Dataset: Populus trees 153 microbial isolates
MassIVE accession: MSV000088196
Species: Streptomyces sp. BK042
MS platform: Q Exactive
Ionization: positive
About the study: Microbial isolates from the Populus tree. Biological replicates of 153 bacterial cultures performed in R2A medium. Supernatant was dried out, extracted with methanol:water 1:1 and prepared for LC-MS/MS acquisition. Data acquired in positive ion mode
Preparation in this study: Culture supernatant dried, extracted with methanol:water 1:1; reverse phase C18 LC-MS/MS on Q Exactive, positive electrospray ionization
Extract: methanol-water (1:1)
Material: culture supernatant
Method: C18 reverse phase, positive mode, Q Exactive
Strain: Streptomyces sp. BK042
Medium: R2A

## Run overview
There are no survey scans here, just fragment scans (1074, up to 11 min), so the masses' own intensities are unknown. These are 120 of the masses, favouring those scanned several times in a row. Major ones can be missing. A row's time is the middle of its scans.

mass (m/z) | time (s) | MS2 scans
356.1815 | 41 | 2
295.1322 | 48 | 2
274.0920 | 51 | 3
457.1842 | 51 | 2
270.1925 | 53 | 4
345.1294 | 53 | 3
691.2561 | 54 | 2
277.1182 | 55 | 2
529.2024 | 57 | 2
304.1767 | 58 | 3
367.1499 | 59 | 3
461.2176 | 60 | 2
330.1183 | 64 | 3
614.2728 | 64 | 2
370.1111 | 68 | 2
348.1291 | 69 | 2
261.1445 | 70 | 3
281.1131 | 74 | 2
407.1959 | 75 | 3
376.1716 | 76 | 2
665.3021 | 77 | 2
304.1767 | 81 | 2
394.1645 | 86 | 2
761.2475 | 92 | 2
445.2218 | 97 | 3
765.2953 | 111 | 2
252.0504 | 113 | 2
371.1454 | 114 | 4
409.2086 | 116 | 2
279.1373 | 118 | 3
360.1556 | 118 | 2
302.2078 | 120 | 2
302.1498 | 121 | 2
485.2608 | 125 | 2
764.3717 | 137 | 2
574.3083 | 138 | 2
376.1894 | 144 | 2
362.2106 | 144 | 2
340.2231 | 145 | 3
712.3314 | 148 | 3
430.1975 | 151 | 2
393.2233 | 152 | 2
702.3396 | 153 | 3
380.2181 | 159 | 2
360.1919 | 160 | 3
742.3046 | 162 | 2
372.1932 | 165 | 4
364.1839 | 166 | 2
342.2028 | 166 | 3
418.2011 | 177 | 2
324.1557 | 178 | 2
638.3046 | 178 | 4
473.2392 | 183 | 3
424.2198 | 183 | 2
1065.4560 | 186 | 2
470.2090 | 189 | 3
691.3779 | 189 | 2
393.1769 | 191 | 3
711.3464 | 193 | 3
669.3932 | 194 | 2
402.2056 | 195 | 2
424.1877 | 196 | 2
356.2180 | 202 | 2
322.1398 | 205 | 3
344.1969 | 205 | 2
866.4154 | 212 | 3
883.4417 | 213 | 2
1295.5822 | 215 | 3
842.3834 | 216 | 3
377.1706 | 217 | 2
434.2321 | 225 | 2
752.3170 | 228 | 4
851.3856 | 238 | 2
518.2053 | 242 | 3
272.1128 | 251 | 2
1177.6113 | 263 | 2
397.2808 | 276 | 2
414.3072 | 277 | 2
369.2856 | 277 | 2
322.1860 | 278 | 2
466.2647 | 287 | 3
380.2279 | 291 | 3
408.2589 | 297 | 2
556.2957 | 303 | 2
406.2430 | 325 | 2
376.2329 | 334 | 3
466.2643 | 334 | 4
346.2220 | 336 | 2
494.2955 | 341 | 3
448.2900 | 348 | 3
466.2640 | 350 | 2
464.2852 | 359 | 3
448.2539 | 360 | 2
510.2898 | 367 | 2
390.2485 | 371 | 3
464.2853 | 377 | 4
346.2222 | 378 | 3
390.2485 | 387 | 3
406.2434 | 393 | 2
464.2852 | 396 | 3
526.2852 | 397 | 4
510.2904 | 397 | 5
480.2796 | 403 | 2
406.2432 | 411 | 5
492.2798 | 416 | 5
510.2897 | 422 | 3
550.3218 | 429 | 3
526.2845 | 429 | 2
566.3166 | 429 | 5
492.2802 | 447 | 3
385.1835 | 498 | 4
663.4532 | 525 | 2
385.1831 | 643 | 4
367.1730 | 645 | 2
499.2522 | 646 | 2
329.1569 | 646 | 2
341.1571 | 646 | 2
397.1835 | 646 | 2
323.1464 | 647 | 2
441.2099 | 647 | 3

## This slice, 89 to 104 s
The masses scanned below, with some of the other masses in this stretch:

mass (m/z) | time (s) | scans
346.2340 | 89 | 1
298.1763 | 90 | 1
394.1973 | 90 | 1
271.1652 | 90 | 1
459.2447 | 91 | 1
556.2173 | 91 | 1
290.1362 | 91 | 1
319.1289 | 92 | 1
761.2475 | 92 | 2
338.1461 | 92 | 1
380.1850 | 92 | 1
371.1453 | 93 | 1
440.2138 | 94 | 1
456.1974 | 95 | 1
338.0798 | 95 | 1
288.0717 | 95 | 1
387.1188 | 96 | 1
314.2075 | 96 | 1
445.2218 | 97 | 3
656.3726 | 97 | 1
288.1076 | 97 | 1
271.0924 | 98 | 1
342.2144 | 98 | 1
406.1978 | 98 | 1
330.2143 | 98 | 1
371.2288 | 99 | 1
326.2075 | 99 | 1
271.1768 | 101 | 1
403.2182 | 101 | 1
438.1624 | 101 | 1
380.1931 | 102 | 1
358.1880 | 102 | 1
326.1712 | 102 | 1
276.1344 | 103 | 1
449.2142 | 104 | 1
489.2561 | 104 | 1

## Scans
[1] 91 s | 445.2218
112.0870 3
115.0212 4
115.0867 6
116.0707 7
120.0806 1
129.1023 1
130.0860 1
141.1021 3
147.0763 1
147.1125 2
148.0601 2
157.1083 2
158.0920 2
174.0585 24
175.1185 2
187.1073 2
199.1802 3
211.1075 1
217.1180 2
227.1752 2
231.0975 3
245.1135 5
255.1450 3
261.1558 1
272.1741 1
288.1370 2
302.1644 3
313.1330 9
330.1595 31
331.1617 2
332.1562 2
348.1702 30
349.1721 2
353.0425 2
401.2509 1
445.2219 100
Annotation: Fragments with one fitting formula: 158.0920 C6H12N3O2+, 157.1083 C6H13N4O+, 147.1125 C6H15N2O2+, 141.1021 C7H13N2O+, 116.0707 C5H10NO2+, 115.0867 C5H11N2O+, 112.0870 C5H10N3+. No formula scored well. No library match.

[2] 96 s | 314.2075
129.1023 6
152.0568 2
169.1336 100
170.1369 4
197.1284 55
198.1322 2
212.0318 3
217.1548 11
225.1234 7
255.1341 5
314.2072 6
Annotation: Likely Pro-Val-Val, CC(C)C(NC(=O)C(NC(=O)C1CCCN1)C(C)C)C(=O)O or a close isomer (C15H27N3O4, [M+H]+). Likely class: Polypeptides.
Peak assignments: 129.1023 = C6H13N2O+ (loss of C9H15NO3); 169.1336 = C9H17N2O+ (loss of C6H11NO3); 197.1284 = C10H17N2O2+ (loss of C5H11NO2); 217.1548 = C10H21N2O3+ (loss of C5H7NO); 225.1234 = C11H17N2O3+ (loss of C4H11NO); 255.1341 = C12H19N2O4+ (loss of C3H9N); 314.2072 = precursor

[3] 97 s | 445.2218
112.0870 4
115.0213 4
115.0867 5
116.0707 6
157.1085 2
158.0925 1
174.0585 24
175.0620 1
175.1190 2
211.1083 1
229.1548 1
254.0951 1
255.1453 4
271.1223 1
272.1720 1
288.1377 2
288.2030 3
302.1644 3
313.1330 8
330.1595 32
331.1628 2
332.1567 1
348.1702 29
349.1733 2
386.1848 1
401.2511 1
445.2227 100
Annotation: Fragments with one fitting formula: 157.1085 C6H13N4O+, 116.0707 C5H10NO2+, 115.0867 C5H11N2O+, 112.0870 C5H10N3+. No formula scored well. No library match.

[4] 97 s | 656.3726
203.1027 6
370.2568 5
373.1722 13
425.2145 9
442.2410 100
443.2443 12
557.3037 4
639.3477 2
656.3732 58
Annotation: No formula scored well. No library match.

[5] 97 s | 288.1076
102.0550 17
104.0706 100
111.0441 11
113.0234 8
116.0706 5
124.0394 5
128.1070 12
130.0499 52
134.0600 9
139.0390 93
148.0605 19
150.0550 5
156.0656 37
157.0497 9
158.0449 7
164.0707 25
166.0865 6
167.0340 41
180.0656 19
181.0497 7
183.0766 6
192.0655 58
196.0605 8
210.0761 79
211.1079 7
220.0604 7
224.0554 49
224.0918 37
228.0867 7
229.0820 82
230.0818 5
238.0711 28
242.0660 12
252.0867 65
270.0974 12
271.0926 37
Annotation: C12H18NO7+; most likely C12H17NO7 as [M+H]+. No structure assigned.
Peak assignments: 102.0550 = C4H8NO2+ (loss of C8H10O5); 104.0706 = C4H10NO2+ (loss of C8H8O5); 111.0441 = C6H7O2+ (loss of C6H11NO5); 113.0234 = C5H5O3+ (loss of C7H13NO4); 116.0706 = C5H10NO2+ (loss of C7H8O5); 124.0394 = C6H6NO2+ (loss of C6H12O5); 128.1070 = C7H14NO+ (loss of C5H4O6); 130.0499 = C5H8NO3+ (loss of C7H10O4); 134.0600 = C8H8NO+ (loss of C4H10O6); 139.0390 = C7H7O3+ (loss of C5H11NO4); 148.0605 = C5H10NO4+ (loss of C7H8O3); 150.0550 = C8H8NO2+ (loss of C4H10O5); 156.0656 = C7H10NO3+ (loss of C5H8O4); 157.0497 = C7H9O4+ (loss of C5H9NO3); 158.0449 = C6H8NO4+ (loss of C6H10O3); 164.0707 = C9H10NO2+ (loss of C3H8O5); 166.0865 = C9H12NO2+ (loss of C3H6O5); 167.0340 = C8H7O4+ (loss of C4H11NO3); 180.0656 = C9H10NO3+ (loss of C3H8O4); 181.0497 = C9H9O4+ (loss of C3H9NO3); 192.0655 = C10H10NO3+; 196.0605 = C9H10NO4+ (loss of C3H8O3); 210.0761 = C10H12NO4+ (loss of C2H6O3); 220.0604 = C11H10NO4+; 224.0554 = C10H10NO5+; 224.0918 = C11H14NO4+ (loss of CH2O2 + H2O); 228.0867 = C10H14NO5+ (loss of C2H4O2); 238.0711 = C11H12NO5+; 242.0660 = C10H12NO6+ (loss of C2H6O); 252.0867 = C12H14NO5+ (loss of 2 H2O); 270.0974 = C12H16NO6+ (loss of H2O)

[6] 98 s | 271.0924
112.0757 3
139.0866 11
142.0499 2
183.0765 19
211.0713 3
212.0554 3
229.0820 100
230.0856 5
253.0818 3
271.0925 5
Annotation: Composition C11H15N2O6+; not identified further.
Peak assignments: 139.0866 = C7H11N2O+ (loss of C4H4O5); 183.0765 = C8H11N2O3+ (loss of C3H4O3); 229.0820 = C9H13N2O5+ (loss of C2H2O); 271.0925 = precursor

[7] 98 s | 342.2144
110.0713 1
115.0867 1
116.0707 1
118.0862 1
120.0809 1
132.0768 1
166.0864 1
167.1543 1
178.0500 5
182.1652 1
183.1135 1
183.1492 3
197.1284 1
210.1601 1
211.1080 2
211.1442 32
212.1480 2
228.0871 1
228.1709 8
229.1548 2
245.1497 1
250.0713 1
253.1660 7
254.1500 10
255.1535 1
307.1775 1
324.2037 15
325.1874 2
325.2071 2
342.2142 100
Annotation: Ion formula probably C15H28N5O4+.
Peak assignments: 178.0500 = C9H8NO3+; 183.1492 = C10H19N2O+ (loss of C5H9N3O3); 197.1284 = C10H17N2O2+ (loss of C5H11N3O2); 210.1601 = C11H20N3O+ (loss of C4H8N2O3); 211.1080 = C10H15N2O3+ (loss of C5H13N3O); 211.1442 = C11H19N2O2+ (loss of C4H9N3O2); 228.1709 = C11H22N3O2+ (loss of C4H6N2O2); 229.1548 = C11H21N2O3+ (loss of C4H7N3O); 253.1660 = C12H21N4O2+ (loss of C3H7NO2); 254.1500 = C12H20N3O3+ (loss of C3H8N2O); 324.2037 = C15H26N5O3+ (loss of H2O); 325.1874 = C15H25N4O4+ (loss of NH3); 342.2142 = precursor

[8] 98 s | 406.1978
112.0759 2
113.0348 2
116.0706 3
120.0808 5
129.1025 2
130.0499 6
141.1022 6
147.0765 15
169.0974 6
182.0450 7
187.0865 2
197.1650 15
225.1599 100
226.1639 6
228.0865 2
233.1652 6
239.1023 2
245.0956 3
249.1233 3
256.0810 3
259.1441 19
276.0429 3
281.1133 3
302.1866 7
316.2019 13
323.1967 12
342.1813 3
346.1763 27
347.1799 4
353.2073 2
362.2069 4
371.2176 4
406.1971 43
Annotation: Mass differences fit C2H4O2 to 346.1763. Candidate ion formulas, none certain: C20H28N3O6+ 0.65. If right, neutral C20H27N3O6, [M+H]+. Assuming C20H28N3O6+: assigned ions: 362.2069 C19H28N3O4+, 346.1763 C18H24N3O4+, 323.1967 C17H27N2O4+, 316.2019 C18H26N3O2+, 302.1866 C17H24N3O2+, 259.1441 C15H19N2O2+, 233.1652 C14H21N2O+, 225.1599 C12H21N2O2+, 197.1650 C11H21N2O+, 182.0450 C8H8NO4+, 169.0974 C8H13N2O2+, 147.0765 C5H11N2O3+, 141.1022 C7H13N2O+, 130.0499 C5H8NO3+, 120.0808 C8H10N+. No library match.

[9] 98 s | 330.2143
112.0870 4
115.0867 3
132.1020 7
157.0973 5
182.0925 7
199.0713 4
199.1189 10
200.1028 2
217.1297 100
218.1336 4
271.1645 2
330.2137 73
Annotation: Ion formula probably C14H28N5O4+.
Peak assignments: 112.0870 = C5H10N3+; 132.1020 = C6H14NO2+ (loss of C8H14N4O2); 157.0973 = C7H13N2O2+ (loss of C7H15N3O2); 182.0925 = C8H12N3O2+ (loss of C6H16N2O2); 199.0713 = C8H11N2O4+ (loss of C6H17N3); 199.1189 = C8H15N4O2+ (loss of C6H13NO2); 217.1297 = C8H17N4O3+ (loss of C6H11NO); 330.2137 = precursor

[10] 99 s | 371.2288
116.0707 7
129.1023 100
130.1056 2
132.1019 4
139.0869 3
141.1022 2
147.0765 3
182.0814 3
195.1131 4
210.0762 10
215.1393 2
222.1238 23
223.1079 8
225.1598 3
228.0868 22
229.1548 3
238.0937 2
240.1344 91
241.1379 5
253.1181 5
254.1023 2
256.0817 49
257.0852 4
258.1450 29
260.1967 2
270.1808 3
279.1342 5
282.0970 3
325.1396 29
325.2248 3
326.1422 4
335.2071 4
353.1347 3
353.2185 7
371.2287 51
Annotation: Composition C17H31N4O5+; not identified further.
Peak assignments: 116.0707 = C5H10NO2+; 129.1023 = C6H13N2O+; 132.1019 = C6H14NO2+; 210.0762 = C10H12NO4+ (loss of C7H19N3O); 222.1238 = C11H16N3O2+ (loss of C6H15NO3); 223.1079 = C11H15N2O3+ (loss of C6H16N2O2); 228.0868 = C10H14NO5+ (loss of C7H17N3); 240.1344 = C11H18N3O3+ (loss of C6H13NO2); 253.1181 = C12H17N2O4+ (loss of C5H14N2O); 258.1450 = C11H20N3O4+ (loss of C6H11NO); 279.1342 = C14H19N2O4+; 353.2185 = C17H29N4O4+ (loss of H2O); 371.2287 = precursor

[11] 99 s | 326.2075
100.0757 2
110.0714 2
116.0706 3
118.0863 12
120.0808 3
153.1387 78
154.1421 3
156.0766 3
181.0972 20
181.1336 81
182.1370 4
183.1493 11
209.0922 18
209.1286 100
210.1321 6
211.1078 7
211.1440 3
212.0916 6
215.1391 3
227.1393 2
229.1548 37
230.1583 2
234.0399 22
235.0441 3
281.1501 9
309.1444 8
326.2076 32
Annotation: C16H28N3O4+; most likely C16H27N3O4 as [M+H]+. No structure assigned.
Peak assignments: 118.0863 = C5H12NO2+; 153.1387 = C9H17N2+ (loss of C7H11NO4); 181.0972 = C9H13N2O2+ (loss of C7H15NO2); 181.1336 = C10H17N2O+ (loss of C6H11NO3); 183.1493 = C10H19N2O+ (loss of C6H9NO3); 209.0922 = C10H13N2O3+ (loss of C6H15NO); 209.1286 = C11H17N2O2+ (loss of C5H11NO2); 211.1078 = C10H15N2O3+ (loss of C6H13NO); 212.0916 = C10H14NO4+ (loss of C6H14N2); 229.1548 = C11H21N2O3+ (loss of C5H7NO); 281.1501 = C14H21N2O4+ (loss of C2H7N); 326.2076 = precursor

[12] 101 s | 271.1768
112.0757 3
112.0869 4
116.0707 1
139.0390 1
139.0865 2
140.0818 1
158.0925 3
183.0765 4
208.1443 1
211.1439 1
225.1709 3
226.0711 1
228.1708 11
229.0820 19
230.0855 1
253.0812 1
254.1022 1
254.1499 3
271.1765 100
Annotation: Mass differences fit NH3 to 254.1499, HNCO to 228.1708, CH2O2 to 225.1709. Fragments with one fitting formula: 158.0925 C6H12N3O2+, 139.0865 C7H11N2O+, 112.0869 C5H10N3+, 112.0757 C6H10NO+. No formula scored well. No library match.

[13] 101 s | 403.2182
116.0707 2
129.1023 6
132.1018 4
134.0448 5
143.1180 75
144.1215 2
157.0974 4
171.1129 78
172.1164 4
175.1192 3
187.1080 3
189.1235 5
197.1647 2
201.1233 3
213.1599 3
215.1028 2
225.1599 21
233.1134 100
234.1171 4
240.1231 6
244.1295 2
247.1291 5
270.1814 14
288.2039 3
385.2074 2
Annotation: C17H31N4O7+; most likely C17H30N4O7 as [M+H]+. No structure assigned.
Peak assignments: 129.1023 = C6H13N2O+; 134.0448 = C4H8NO4+; 143.1180 = C7H15N2O+; 157.0974 = C7H13N2O2+; 171.1129 = C8H15N2O2+; 189.1235 = C8H17N2O3+; 225.1599 = C12H21N2O2+ (loss of C5H10N2O5); 233.1134 = C9H17N2O5+ (loss of C8H14N2O2); 240.1231 = C12H18NO4+ (loss of C5H13N3O3); 247.1291 = C10H19N2O5+ (loss of C7H12N2O2); 270.1814 = C13H24N3O3+ (loss of C4H7NO4)
Ranked candidates for C17H30N4O7 [M+H]+: CC(N)C(=O)NC(C(=O)NC(C(=O)NC(CC(=O)O)C(=O)O)C(C)C)C(C)C (in silico), p=0.08; CCC(C)C(NC(=O)CN)C(=O)NC(C(=O)NC(CC(=O)O)C(=O)O)C(C)C (in silico), p=0.03; not listed, p=0.89

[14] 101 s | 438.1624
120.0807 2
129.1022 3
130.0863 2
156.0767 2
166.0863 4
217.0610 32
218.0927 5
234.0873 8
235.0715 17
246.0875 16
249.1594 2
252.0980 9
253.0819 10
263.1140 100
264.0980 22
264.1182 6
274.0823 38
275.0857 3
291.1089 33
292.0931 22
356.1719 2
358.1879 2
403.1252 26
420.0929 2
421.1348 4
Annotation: Ion formula probably C18H24N5O8+.
Peak assignments: 217.0610 = C11H9N2O3+; 218.0927 = C11H12N3O2+; 234.0873 = C11H12N3O3+; 235.0715 = C11H11N2O4+; 246.0875 = C12H12N3O3+ (loss of C6H12N2O5); 252.0980 = C11H14N3O4+ (loss of C7H10N2O4); 253.0819 = C11H13N2O5+ (loss of C7H11N3O3); 263.1140 = C12H15N4O3+ (loss of C6H9NO5); 264.0980 = C12H14N3O4+ (loss of C6H10N2O4); 274.0823 = C13H12N3O4+ (loss of C5H12N2O4); 292.0931 = C13H14N3O5+ (loss of C5H10N2O3); 403.1252 = C18H19N4O7+ (loss of H2O + NH3)

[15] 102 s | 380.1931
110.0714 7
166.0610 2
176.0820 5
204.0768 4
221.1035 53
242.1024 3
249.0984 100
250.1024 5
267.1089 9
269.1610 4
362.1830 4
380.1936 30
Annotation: C17H26N5O5+; most likely C17H25N5O5 as [M+H]+. No structure assigned. Likely class: Polypeptides.
Peak assignments: 110.0714 = C5H8N3+; 176.0820 = C9H10N3O+; 221.1035 = C10H13N4O2+ (loss of C7H13NO3); 249.0984 = C11H13N4O3+ (loss of C6H13NO2); 267.1089 = C11H15N4O4+ (loss of C6H11NO); 380.1936 = precursor

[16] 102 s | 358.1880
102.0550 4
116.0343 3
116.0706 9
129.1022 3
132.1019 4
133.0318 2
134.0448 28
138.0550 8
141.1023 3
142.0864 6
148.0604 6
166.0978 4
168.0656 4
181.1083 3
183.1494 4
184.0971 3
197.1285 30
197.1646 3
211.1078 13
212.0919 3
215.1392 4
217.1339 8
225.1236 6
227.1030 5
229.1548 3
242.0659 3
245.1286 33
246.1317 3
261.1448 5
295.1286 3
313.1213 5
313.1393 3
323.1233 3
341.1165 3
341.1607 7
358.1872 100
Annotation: Ion formula probably C18H24N5O3+.
Peak assignments: 102.0550 = C4H8NO2+; 116.0343 = C4H6NO3+; 116.0706 = C5H10NO2+; 129.1022 = C6H13N2O+; 132.1019 = C6H14NO2+; 138.0550 = C7H8NO2+; 141.1023 = C7H13N2O+; 142.0864 = C7H12NO2+; 166.0978 = C8H12N3O+ (loss of C10H12N2O2); 168.0656 = C8H10NO3+ (loss of C10H14N4); 181.1083 = C8H13N4O+ (loss of C10H11NO2); 183.1494 = C10H19N2O+ (loss of C8H5N3O2); 184.0971 = C9H14NO3+ (loss of C9H10N4); 197.1285 = C10H17N2O2+ (loss of C8H7N3O); 211.1078 = C10H15N2O3+ (loss of C8H9N3); 215.1392 = C10H19N2O3+ (loss of C8H5N3); 217.1339 = C13H17N2O+ (loss of C5H7N3O2); 225.1236 = C11H17N2O3+ (loss of C7H7N3); 245.1286 = C14H17N2O2+ (loss of C4H7N3O); 341.1607 = C18H21N4O3+ (loss of NH3); 358.1872 = precursor

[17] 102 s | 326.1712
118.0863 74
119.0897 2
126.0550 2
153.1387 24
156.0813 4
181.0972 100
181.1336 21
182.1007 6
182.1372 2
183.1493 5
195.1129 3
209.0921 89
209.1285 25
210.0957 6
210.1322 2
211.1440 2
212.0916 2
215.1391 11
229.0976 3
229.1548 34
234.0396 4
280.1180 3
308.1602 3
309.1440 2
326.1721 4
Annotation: C15H24N3O5+; most likely C15H23N3O5 as [M+H]+. No structure assigned.
Peak assignments: 118.0863 = C5H12NO2+; 153.1387 = C9H17N2+ (loss of C6H7NO5); 156.0813 = C11H10N+; 181.0972 = C9H13N2O2+ (loss of C6H11NO3); 181.1336 = C10H17N2O+ (loss of C5H7NO4); 183.1493 = C10H19N2O+ (loss of C5H5NO4); 209.0921 = C10H13N2O3+ (loss of C5H11NO2); 209.1285 = C11H17N2O2+ (loss of C4H7NO3); 215.1391 = C10H19N2O3+ (loss of C5H5NO2); 229.1548 = C11H21N2O3+ (loss of C4H3NO2); 326.1721 = precursor

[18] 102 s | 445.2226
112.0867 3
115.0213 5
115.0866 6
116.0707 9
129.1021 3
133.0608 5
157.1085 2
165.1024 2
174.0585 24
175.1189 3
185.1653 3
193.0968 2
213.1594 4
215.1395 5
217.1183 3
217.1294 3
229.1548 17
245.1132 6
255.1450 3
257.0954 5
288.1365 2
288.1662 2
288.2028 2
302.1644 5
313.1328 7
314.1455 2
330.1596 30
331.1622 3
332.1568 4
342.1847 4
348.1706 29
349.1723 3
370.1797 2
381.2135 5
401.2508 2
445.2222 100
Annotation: Fragments with one fitting formula: 165.1024 C9H13N2O+, 157.1085 C6H13N4O+, 129.1021 C6H13N2O+, 116.0707 C5H10NO2+, 115.0866 C5H11N2O+, 112.0867 C5H10N3+. Candidate ion formulas, none certain: C18H33N6O5S+ 0.29. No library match.

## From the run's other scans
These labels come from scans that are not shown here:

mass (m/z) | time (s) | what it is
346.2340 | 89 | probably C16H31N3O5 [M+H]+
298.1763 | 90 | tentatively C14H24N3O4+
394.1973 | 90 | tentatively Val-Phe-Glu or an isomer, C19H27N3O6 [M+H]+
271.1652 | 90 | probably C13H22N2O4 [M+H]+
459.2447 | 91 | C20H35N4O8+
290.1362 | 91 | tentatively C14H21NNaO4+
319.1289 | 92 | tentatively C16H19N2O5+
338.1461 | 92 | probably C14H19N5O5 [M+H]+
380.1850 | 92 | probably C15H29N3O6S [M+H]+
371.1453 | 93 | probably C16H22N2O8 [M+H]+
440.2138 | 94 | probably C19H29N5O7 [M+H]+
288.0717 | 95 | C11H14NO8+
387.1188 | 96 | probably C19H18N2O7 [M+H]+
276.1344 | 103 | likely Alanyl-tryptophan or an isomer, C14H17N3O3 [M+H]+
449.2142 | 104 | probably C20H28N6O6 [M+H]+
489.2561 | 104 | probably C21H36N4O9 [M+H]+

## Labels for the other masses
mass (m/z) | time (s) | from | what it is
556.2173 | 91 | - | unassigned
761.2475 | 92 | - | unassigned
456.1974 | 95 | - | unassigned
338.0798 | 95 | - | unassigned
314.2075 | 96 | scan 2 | likely Pro-Val-Val or an isomer, C15H27N3O4 [M+H]+
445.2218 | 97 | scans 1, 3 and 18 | unassigned
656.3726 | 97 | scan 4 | unassigned
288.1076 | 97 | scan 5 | probably C12H17NO7 [M+H]+
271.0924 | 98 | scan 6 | C11H15N2O6+
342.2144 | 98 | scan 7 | tentatively C15H28N5O4+
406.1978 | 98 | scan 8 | unassigned
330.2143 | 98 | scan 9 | tentatively C14H28N5O4+
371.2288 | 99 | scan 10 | C17H31N4O5+
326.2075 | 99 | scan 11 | probably C16H27N3O4 [M+H]+
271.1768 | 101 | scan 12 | unassigned
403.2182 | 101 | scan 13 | probably C17H30N4O7 [M+H]+
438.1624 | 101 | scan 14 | tentatively C18H24N5O8+
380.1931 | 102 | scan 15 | probably C17H25N5O5 [M+H]+
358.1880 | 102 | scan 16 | tentatively C18H24N5O3+
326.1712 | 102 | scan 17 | probably C15H23N3O5 [M+H]+